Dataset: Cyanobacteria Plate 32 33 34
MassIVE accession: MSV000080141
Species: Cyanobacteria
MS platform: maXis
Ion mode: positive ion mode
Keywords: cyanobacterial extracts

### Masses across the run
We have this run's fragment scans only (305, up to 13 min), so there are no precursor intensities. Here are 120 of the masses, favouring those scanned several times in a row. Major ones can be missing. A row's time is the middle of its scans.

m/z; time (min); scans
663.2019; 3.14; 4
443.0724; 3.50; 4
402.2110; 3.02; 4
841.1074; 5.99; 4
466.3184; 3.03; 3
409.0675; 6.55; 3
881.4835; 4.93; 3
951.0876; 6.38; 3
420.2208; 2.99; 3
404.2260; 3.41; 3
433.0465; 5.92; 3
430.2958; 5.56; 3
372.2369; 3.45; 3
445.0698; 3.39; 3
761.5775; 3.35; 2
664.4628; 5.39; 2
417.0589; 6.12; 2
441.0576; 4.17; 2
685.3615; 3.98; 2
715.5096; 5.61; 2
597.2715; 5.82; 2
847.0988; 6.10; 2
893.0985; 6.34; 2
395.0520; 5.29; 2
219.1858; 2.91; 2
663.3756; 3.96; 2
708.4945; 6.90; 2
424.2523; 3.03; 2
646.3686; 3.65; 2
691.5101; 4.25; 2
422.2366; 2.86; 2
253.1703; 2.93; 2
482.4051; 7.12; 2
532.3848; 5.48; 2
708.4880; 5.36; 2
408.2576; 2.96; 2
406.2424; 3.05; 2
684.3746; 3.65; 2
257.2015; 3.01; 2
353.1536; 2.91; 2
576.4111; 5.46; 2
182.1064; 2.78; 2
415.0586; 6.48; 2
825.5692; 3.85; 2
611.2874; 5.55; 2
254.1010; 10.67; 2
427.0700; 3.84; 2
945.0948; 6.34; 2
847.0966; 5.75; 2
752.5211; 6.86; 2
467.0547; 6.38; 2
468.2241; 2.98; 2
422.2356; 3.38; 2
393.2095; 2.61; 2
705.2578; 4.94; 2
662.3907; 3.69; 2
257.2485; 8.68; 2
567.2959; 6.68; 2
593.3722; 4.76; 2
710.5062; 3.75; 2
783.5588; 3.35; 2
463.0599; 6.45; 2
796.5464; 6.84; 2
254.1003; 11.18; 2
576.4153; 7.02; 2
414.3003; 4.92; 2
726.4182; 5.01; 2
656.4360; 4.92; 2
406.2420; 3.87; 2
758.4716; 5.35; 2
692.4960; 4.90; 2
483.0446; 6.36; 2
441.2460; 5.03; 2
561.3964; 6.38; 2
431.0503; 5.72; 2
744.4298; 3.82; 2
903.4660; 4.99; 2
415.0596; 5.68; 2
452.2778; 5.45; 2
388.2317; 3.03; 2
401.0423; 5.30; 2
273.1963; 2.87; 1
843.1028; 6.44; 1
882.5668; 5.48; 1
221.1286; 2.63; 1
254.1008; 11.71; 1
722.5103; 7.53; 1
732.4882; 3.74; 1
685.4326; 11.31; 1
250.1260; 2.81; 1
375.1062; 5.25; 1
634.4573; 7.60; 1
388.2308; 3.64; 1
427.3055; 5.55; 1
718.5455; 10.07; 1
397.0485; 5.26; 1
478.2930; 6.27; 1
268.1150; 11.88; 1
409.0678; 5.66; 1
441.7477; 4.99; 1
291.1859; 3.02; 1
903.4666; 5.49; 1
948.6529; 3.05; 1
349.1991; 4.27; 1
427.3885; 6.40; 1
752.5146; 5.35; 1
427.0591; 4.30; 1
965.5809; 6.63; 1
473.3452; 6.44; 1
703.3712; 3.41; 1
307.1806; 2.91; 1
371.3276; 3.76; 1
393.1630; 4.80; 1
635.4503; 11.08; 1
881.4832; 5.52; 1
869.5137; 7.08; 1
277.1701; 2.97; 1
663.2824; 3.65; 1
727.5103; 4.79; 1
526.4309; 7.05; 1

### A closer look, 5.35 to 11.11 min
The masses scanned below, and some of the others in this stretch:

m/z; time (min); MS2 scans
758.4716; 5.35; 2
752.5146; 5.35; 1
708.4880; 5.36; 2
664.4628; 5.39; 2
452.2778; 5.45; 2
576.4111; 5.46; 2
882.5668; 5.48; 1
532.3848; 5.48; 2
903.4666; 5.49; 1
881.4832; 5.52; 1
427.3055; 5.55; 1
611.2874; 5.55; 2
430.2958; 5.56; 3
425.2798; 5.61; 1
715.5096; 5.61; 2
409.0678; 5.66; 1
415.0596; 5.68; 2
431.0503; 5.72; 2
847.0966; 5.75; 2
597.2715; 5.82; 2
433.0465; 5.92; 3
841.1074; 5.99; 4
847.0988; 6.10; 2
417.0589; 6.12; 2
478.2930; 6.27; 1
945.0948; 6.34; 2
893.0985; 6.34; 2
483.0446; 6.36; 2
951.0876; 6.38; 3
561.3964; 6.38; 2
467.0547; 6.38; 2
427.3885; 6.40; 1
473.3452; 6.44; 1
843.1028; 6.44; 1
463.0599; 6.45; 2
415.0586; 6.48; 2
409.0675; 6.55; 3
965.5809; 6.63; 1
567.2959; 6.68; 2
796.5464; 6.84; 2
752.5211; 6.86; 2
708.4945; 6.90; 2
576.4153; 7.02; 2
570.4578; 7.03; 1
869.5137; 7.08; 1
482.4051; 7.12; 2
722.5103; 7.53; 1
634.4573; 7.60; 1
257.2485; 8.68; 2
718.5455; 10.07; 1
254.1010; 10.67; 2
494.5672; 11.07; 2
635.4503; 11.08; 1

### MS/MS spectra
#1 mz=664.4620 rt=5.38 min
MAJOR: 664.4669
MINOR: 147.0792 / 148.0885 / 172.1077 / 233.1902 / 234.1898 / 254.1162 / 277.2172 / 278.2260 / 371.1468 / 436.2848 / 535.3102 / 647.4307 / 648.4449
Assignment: Ion formula C34H66NO11+; adduct and structure open. A better scan would help confirm this.

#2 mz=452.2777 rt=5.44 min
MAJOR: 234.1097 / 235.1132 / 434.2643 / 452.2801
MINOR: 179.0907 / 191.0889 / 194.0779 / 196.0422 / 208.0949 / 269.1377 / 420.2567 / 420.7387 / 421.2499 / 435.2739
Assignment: Ranked ion formulas (unconfirmed): C21H43NO7P+, score 0.82. If right, neutral C21H42NO7P, [M+H]+.

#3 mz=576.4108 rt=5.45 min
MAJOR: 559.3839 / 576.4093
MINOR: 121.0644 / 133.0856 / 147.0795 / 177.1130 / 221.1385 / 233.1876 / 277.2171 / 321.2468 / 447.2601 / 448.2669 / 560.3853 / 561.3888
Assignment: [M+NH4]+ of C30H54O9, probably Anapoe-X-114, CC(C)(C)CC(C)(C)c1ccc(OCCOCCOCCOCCOCCOCCOCCOCCO)cc1.
Peak assignments:
m/z 576.4093 C30H58NO9+ precursor
m/z 559.3839 C30H55O9+ loss of NH3
m/z 447.2601 C22H39O9+ loss of C8H19N
m/z 277.2171 C18H29O2+
m/z 221.1385 C10H21O5+
m/z 177.1130 C8H17O4+
m/z 147.0795 C10H11O+
m/z 133.0856 C6H13O3+
m/z 121.0644 C8H9O+
Possible structures for C30H54O9 [M+NH4]+ (probability):
Anapoe-X-114, CC(C)(C)CC(C)(C)c1ccc(OCCOCCOCCOCCOCCOCCOCCOCCO)cc1, p=74%
CCCCCCCCc1ccc(OCCOCCOCCOCCOCCOCCOCCOCCO)cc1, p=4%
not listed, p=22%

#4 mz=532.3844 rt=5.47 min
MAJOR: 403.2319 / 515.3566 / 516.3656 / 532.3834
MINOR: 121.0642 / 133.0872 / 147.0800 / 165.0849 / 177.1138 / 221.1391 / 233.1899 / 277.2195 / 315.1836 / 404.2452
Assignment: [M+NH4]+ of C28H50O8, probably CC(C)(C)CC(C)(C)c1ccc(OCCOCCOCCOCCOCCOCCOCCO)cc1.
Peak assignments:
m/z 532.3834 C28H54NO8+ precursor
m/z 515.3566 C28H51O8+ loss of NH3
m/z 403.2319 C20H35O8+ loss of C8H19N
m/z 233.1899 C16H25O+
m/z 147.0800 C10H11O+
m/z 121.0642 C8H9O+
Possible structures for C28H50O8 [M+NH4]+ (probability):
CC(C)(C)CC(C)(C)c1ccc(OCCOCCOCCOCCOCCOCCOCCO)cc1, p=75%
CCCCCC(C)(C)c1ccc(OCCOCCOCCOCCOCCOCCOCCO)cc1, p=4%
not listed, p=21%

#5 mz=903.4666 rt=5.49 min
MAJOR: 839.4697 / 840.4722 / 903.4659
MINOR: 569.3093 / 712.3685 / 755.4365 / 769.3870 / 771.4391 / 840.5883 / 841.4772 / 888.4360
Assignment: Ion C46H68N6NaO9S+, likely [M+Na]+ of C46H68N6O9S; structure open.

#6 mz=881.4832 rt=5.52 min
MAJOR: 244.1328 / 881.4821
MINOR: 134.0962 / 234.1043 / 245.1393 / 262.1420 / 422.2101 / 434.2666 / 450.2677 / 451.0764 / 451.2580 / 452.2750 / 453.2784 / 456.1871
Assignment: Comes out with scan 5, and the two masses fit one molecule, C46H68N6O9S, as [M+Na]+ there and [M+H]+ here. [M+H]+ of C46H68N6O9S; a weak lead is Carriebowmide, CCCC1NC(=O)C(C)NC(=O)C(CC(C)C)N(C)C(=O)C(Cc2ccccc2)NC(=O)C(CC[S+](C)[O-])NC(=O)C(Cc2ccccc2)N(C)C(=O)C(C(C)C)OC(=O)C1C or something close to it.
Peak assignments:
m/z 881.4821 C46H69N6O9S+ precursor
m/z 244.1328 C15H18NO2+
m/z 134.0962 C9H12N+
Possible structures for C46H68N6O9S [M+H]+ (probability):
Carriebowmide, CCCC1NC(=O)C(C)NC(=O)C(CC(C)C)N(C)C(=O)C(Cc2ccccc2)NC(=O)C(CC[S+](C)[O-])NC(=O)C(Cc2ccccc2)N(C)C(=O)C(C(C)C)OC(=O)C1C, p=23%
not listed, p=77%

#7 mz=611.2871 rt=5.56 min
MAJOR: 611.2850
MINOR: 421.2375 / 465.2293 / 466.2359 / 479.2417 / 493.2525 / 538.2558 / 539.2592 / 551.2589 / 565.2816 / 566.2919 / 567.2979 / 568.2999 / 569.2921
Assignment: Ion C35H39N4O6+, likely [M+H]+ of C35H38N4O6; structure open. Likely class: Tetrapyrroles and derivatives.
Peak assignments:
m/z 611.2850 C35H39N4O6+ precursor
m/z 569.2921 C34H39N3O5+•
m/z 567.2979 C34H39N4O4+ loss of CO2
m/z 566.2919 C34H38N4O4+•
m/z 565.2816 C34H37N4O4+ loss of CH2O2
m/z 538.2558 C34H36NO5+ loss of CH3N3O
m/z 465.2293 C29H29N4O2+ loss of C6H10O4

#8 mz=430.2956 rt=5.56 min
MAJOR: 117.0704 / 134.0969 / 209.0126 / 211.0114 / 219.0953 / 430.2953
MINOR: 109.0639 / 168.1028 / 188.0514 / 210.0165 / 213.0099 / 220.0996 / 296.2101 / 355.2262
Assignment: Best ion formula, uncertain: C26H40NO4+. A better scan would help confirm this. Some main peaks are unassigned, so the spectrum may be mixed.

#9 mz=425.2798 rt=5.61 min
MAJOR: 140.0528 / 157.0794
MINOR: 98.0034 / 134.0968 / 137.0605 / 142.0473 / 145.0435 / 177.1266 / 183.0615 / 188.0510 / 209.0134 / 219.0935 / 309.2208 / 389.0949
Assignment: Low-mass fragments fit 137.0605 C8H9O2+, 134.0968 C9H12N+.

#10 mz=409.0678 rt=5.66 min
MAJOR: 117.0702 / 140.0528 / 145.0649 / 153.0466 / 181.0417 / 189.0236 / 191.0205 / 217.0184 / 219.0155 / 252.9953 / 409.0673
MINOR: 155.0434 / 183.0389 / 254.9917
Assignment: [M+H]+ of C17H23Cl3N2OS; a weak lead is Herbamide B, CC(=CC=CCC(C)C(Cl)(Cl)Cl)C(=O)NC(c1nccs1)C(C)C or something close to it.
Peak assignments:
m/z 409.0673 C17H24Cl3N2OS+ precursor
m/z 153.0466 C9H10Cl+
m/z 145.0649 C10H9O+
m/z 140.0528 C7H10NS+
m/z 117.0702 C9H9+
Possible structures for C17H23Cl3N2OS [M+H]+ (probability):
Herbamide B, CC(=CC=CCC(C)C(Cl)(Cl)Cl)C(=O)NC(c1nccs1)C(C)C, p=38%
not listed, p=62%

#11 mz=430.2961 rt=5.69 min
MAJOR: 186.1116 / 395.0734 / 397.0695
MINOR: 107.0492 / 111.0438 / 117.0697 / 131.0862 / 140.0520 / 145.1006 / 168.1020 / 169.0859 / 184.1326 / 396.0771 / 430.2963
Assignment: Best ion formula, uncertain: C26H40NO4+. Some main peaks are unassigned, so the spectrum may be mixed.

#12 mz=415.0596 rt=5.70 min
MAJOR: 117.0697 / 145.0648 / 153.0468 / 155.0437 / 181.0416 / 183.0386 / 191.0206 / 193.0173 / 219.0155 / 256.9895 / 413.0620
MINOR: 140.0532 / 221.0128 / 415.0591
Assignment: Low-mass fragments fit 117.0697 C9H9+.

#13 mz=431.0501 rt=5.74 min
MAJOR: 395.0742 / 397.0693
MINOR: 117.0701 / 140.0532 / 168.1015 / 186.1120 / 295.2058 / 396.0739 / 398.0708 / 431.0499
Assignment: Appears at about the same time as scan 10, and together they fit one molecule, C17H23Cl3N2OS, as [M+H]+ there and [M+Na]+ here. That would make the ion C17H23Cl3N2NaOS+.
Peak assignments:
m/z 431.0499 C17H23Cl3N2NaOS+ precursor
m/z 395.0742 C17H22Cl2N2NaOS+ loss of HCl
m/z 140.0532 C7H10NS+
m/z 117.0701 C9H9+

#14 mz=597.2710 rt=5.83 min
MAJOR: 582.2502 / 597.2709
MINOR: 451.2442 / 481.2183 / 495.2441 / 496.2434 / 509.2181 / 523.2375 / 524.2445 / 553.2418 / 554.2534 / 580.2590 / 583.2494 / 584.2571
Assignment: Ion C34H37N4O6+, likely [M+H]+ of C34H36N4O6; structure open.
Peak assignments:
m/z 597.2709 C34H37N4O6+ precursor
m/z 582.2502 C33H34N4O6+•
m/z 553.2418 C32H33N4O5+ loss of C2H4O
m/z 524.2445 C33H34NO5+ loss of CH3N3O
m/z 523.2375 C33H33NO5+•
m/z 509.2181 C30H29N4O4+ loss of C4H8O2
m/z 481.2183 C26H31N3O6+•
m/z 451.2442 C26H33N3O4+•

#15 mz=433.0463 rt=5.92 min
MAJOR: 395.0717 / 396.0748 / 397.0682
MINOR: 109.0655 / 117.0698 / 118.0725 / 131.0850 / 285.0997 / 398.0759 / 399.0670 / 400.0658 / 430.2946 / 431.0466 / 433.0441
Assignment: Mass differences fit HCl to 397.0682. Low-mass fragments fit 131.0850 C10H11+, 117.0698 C9H9+, 109.0655 C7H9O+.

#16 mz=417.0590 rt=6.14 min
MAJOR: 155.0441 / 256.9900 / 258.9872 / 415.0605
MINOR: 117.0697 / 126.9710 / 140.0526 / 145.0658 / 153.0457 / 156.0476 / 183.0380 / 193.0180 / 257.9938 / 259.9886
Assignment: Low-mass fragments fit 117.0697 C9H9+.

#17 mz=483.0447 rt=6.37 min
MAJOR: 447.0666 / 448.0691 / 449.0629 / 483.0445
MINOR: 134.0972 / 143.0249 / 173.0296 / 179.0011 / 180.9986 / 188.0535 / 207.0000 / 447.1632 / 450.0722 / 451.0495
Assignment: [M+Na]+ of C20H23Cl3N2O2S; best candidate, uncertain: Barbamide, COC(=CC(=O)N(C)C(Cc1ccccc1)c1nccs1)CC(C)C(Cl)(Cl)Cl.
Peak assignments:
m/z 483.0445 C20H23Cl3N2NaO2S+ precursor
m/z 447.0666 C20H22Cl2N2NaO2S+ loss of HCl
m/z 188.0535 C11H10NS+
m/z 134.0972 C9H12N+
Possible structures for C20H23Cl3N2O2S [M+Na]+ (probability):
Barbamide, COC(=CC(=O)N(C)C(Cc1ccccc1)c1nccs1)CC(C)C(Cl)(Cl)Cl, p=63%
not listed, p=37%

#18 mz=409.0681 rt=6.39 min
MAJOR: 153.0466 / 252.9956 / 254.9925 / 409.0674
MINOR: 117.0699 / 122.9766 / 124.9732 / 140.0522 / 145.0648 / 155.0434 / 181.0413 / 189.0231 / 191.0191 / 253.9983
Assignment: [M+H]+ of C17H23Cl3N2OS; a weak lead is Herbamide B, CC(=CC=CCC(C)C(Cl)(Cl)Cl)C(=O)NC(c1nccs1)C(C)C or something close to it.
Peak assignments:
m/z 409.0674 C17H24Cl3N2OS+ precursor
m/z 189.0231 C9H11Cl2+
m/z 181.0413 C10H10ClO+
m/z 153.0466 C9H10Cl+
m/z 145.0648 C10H9O+
m/z 140.0522 C7H10NS+
m/z 122.9766 C4H5Cl2+
m/z 117.0699 C9H9+
Possible structures for C17H23Cl3N2OS [M+H]+ (probability):
Herbamide B, CC(=CC=CCC(C)C(Cl)(Cl)Cl)C(=O)NC(c1nccs1)C(C)C, p=38%
not listed, p=62%

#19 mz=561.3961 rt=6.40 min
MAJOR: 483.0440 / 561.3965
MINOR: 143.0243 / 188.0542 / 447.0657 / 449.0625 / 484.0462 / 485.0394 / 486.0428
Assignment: Ion formula C28H58NaO9+; adduct and structure open. Another ion of the same compound would help confirm this.

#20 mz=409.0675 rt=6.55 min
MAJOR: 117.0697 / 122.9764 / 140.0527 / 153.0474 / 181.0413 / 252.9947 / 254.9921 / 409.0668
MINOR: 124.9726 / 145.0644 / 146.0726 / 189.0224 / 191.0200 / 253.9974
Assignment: [M+H]+ of C17H23Cl3N2OS; a weak lead is Herbamide B, CC(=CC=CCC(C)C(Cl)(Cl)Cl)C(=O)NC(c1nccs1)C(C)C or something close to it.
Peak assignments:
m/z 409.0668 C17H24Cl3N2OS+ precursor
m/z 181.0413 C10H10ClO+
m/z 146.0726 C7H13ClN+
m/z 145.0644 C10H9O+
m/z 140.0527 C7H10NS+
m/z 122.9764 C4H5Cl2+
m/z 117.0697 C9H9+
Possible structures for C17H23Cl3N2OS [M+H]+ (probability):
Herbamide B, CC(=CC=CCC(C)C(Cl)(Cl)Cl)C(=O)NC(c1nccs1)C(C)C, p=38%
not listed, p=62%

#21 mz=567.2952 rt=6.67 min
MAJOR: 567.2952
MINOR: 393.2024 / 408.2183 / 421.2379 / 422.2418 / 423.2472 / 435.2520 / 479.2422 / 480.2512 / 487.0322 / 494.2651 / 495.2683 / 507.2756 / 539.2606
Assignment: Ion C34H39N4O4+, likely [M+H]+ of C34H38N4O4; structure open. Likely class: Tetrapyrroles and derivatives.
Peak assignments:
m/z 567.2952 C34H39N4O4+ precursor
m/z 507.2756 C32H35N4O2+ loss of C2H4O2
m/z 494.2651 C31H34N4O2+•
m/z 480.2512 C32H34NO3+ loss of C2H5N3O
m/z 479.2422 C30H31N4O2+ loss of C4H8O2
m/z 422.2418 C25H32N3O3+ loss of C9H7NO
m/z 421.2379 C28H29N4+ loss of C6H10O4
m/z 408.2183 C25H30NO4+ loss of C9H9N3
m/z 393.2024 C23H27N3O3+•

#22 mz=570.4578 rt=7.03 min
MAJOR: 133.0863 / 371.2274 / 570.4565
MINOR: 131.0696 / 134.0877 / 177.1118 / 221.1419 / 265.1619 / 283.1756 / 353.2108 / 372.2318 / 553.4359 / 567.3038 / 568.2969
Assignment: Ion C29H64NO9+, likely [M+NH4]+ of C29H60O9; structure open.
Peak assignments:
m/z 570.4565 C29H64NO9+ precursor
m/z 371.2274 C16H35O9+ loss of C13H29N
m/z 283.1756 C12H27O7+
m/z 177.1118 C8H17O4+
m/z 133.0863 C6H13O3+
m/z 131.0696 C6H11O3+
Possible structures for C29H60O9 [M+NH4]+ (probability):
CCCCCCCCCCCC(C)OCCOCCOCCOCCOCCOCCOCCOCCO, p=23%
CCCCCCCCCCCCCOCCOCCOCCOCCOCCOCCOCCOCCO, p=6%
CCCCCCC(CCCCCC)OCCOCCOCCOCCOCCOCCOCCOCCO (in silico), p=3%
not listed, p=68%

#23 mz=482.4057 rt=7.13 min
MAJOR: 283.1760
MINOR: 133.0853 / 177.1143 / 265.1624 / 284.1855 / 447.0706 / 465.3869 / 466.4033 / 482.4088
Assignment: Ion C25H56NO7+, likely [M+NH4]+ of C25H52O7; structure open. A better scan would help confirm this.
Peak assignments:
m/z 482.4088 C25H56NO7+ precursor
m/z 283.1760 C12H27O7+ loss of C13H29N

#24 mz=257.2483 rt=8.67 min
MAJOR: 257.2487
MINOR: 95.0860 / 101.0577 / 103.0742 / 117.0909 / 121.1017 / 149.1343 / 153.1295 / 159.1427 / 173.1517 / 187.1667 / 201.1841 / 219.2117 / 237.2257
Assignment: Tentatively the lipid FA 15:0 methyl ester (C16H32O2, [M+H]+).

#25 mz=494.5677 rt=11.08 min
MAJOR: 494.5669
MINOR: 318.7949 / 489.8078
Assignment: Ion formula C34H72N+; adduct and structure open. A better scan would help confirm this.

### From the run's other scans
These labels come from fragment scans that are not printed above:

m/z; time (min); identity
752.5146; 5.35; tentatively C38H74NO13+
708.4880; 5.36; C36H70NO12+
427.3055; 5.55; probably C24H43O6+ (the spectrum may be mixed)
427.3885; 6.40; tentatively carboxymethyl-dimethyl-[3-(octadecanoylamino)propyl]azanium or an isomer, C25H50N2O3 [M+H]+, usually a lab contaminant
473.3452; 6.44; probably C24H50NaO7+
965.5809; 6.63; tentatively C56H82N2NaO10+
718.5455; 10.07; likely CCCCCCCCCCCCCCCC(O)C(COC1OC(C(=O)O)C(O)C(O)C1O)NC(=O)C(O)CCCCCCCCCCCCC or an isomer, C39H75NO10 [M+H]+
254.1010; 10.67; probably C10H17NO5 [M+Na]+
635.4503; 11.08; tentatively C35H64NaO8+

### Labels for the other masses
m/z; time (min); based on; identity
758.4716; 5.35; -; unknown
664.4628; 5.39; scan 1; probably C34H66NO11+
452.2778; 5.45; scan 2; unknown
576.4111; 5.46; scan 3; likely Anapoe-X-114, C30H54O9 [M+NH4]+, usually a lab contaminant
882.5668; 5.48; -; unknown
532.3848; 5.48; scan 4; likely CC(C)(C)CC(C)(C)c1ccc(OCCOCCOCCOCCOCCOCCOCCO)cc1, C28H50O8 [M+NH4]+, usually a lab contaminant
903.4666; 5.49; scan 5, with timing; probably [M+Na]+ of the molecule that gives 881.4832 (tentatively Carriebowmide or an isomer)
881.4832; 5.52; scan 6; tentatively Carriebowmide or an isomer, C46H68N6O9S [M+H]+
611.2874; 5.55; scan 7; probably C35H38N4O6 [M+H]+
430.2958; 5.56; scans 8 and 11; tentatively C26H40NO4+ (the spectrum may be mixed)
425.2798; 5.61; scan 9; unknown
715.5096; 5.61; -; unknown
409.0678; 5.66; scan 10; tentatively Herbamide B or an isomer, C17H23Cl3N2OS [M+H]+
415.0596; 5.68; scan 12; unknown
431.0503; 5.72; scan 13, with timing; probably [M+Na]+ of the molecule that gives 409.0678 (tentatively Herbamide B or an isomer)
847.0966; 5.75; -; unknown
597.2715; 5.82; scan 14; probably C34H36N4O6 [M+H]+
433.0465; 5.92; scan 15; unknown
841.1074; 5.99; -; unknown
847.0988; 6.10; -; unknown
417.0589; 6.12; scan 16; unknown
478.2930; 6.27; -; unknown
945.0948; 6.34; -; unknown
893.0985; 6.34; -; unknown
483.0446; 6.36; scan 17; tentatively Barbamide, C20H23Cl3N2O2S [M+Na]+
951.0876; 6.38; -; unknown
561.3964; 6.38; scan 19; probably C28H58NaO9+
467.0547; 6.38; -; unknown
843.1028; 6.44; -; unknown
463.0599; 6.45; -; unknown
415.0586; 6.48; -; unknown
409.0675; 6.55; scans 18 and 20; tentatively Herbamide B or an isomer, C17H23Cl3N2OS [M+H]+
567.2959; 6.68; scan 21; probably C34H38N4O4 [M+H]+
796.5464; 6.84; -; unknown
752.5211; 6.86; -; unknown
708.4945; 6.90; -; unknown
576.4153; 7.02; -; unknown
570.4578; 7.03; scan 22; probably C29H60O9 [M+NH4]+
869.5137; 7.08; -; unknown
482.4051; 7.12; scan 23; probably C25H52O7 [M+NH4]+
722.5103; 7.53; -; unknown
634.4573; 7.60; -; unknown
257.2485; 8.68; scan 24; tentatively FA 15:0 methyl ester, C16H32O2 [M+H]+
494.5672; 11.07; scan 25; probably C34H72N+

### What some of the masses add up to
- At 5.52 min, 2 masses probably come from one molecule, tentatively Carriebowmide or an isomer (C46H68N6O9S): 881.4832 [M+H]+ and 903.4666 [M+Na]+.
- At 5.66 min, 2 masses probably come from one molecule, tentatively Herbamide B or an isomer (C17H23Cl3N2OS): 409.0678 [M+H]+ and 431.0503 [M+Na]+.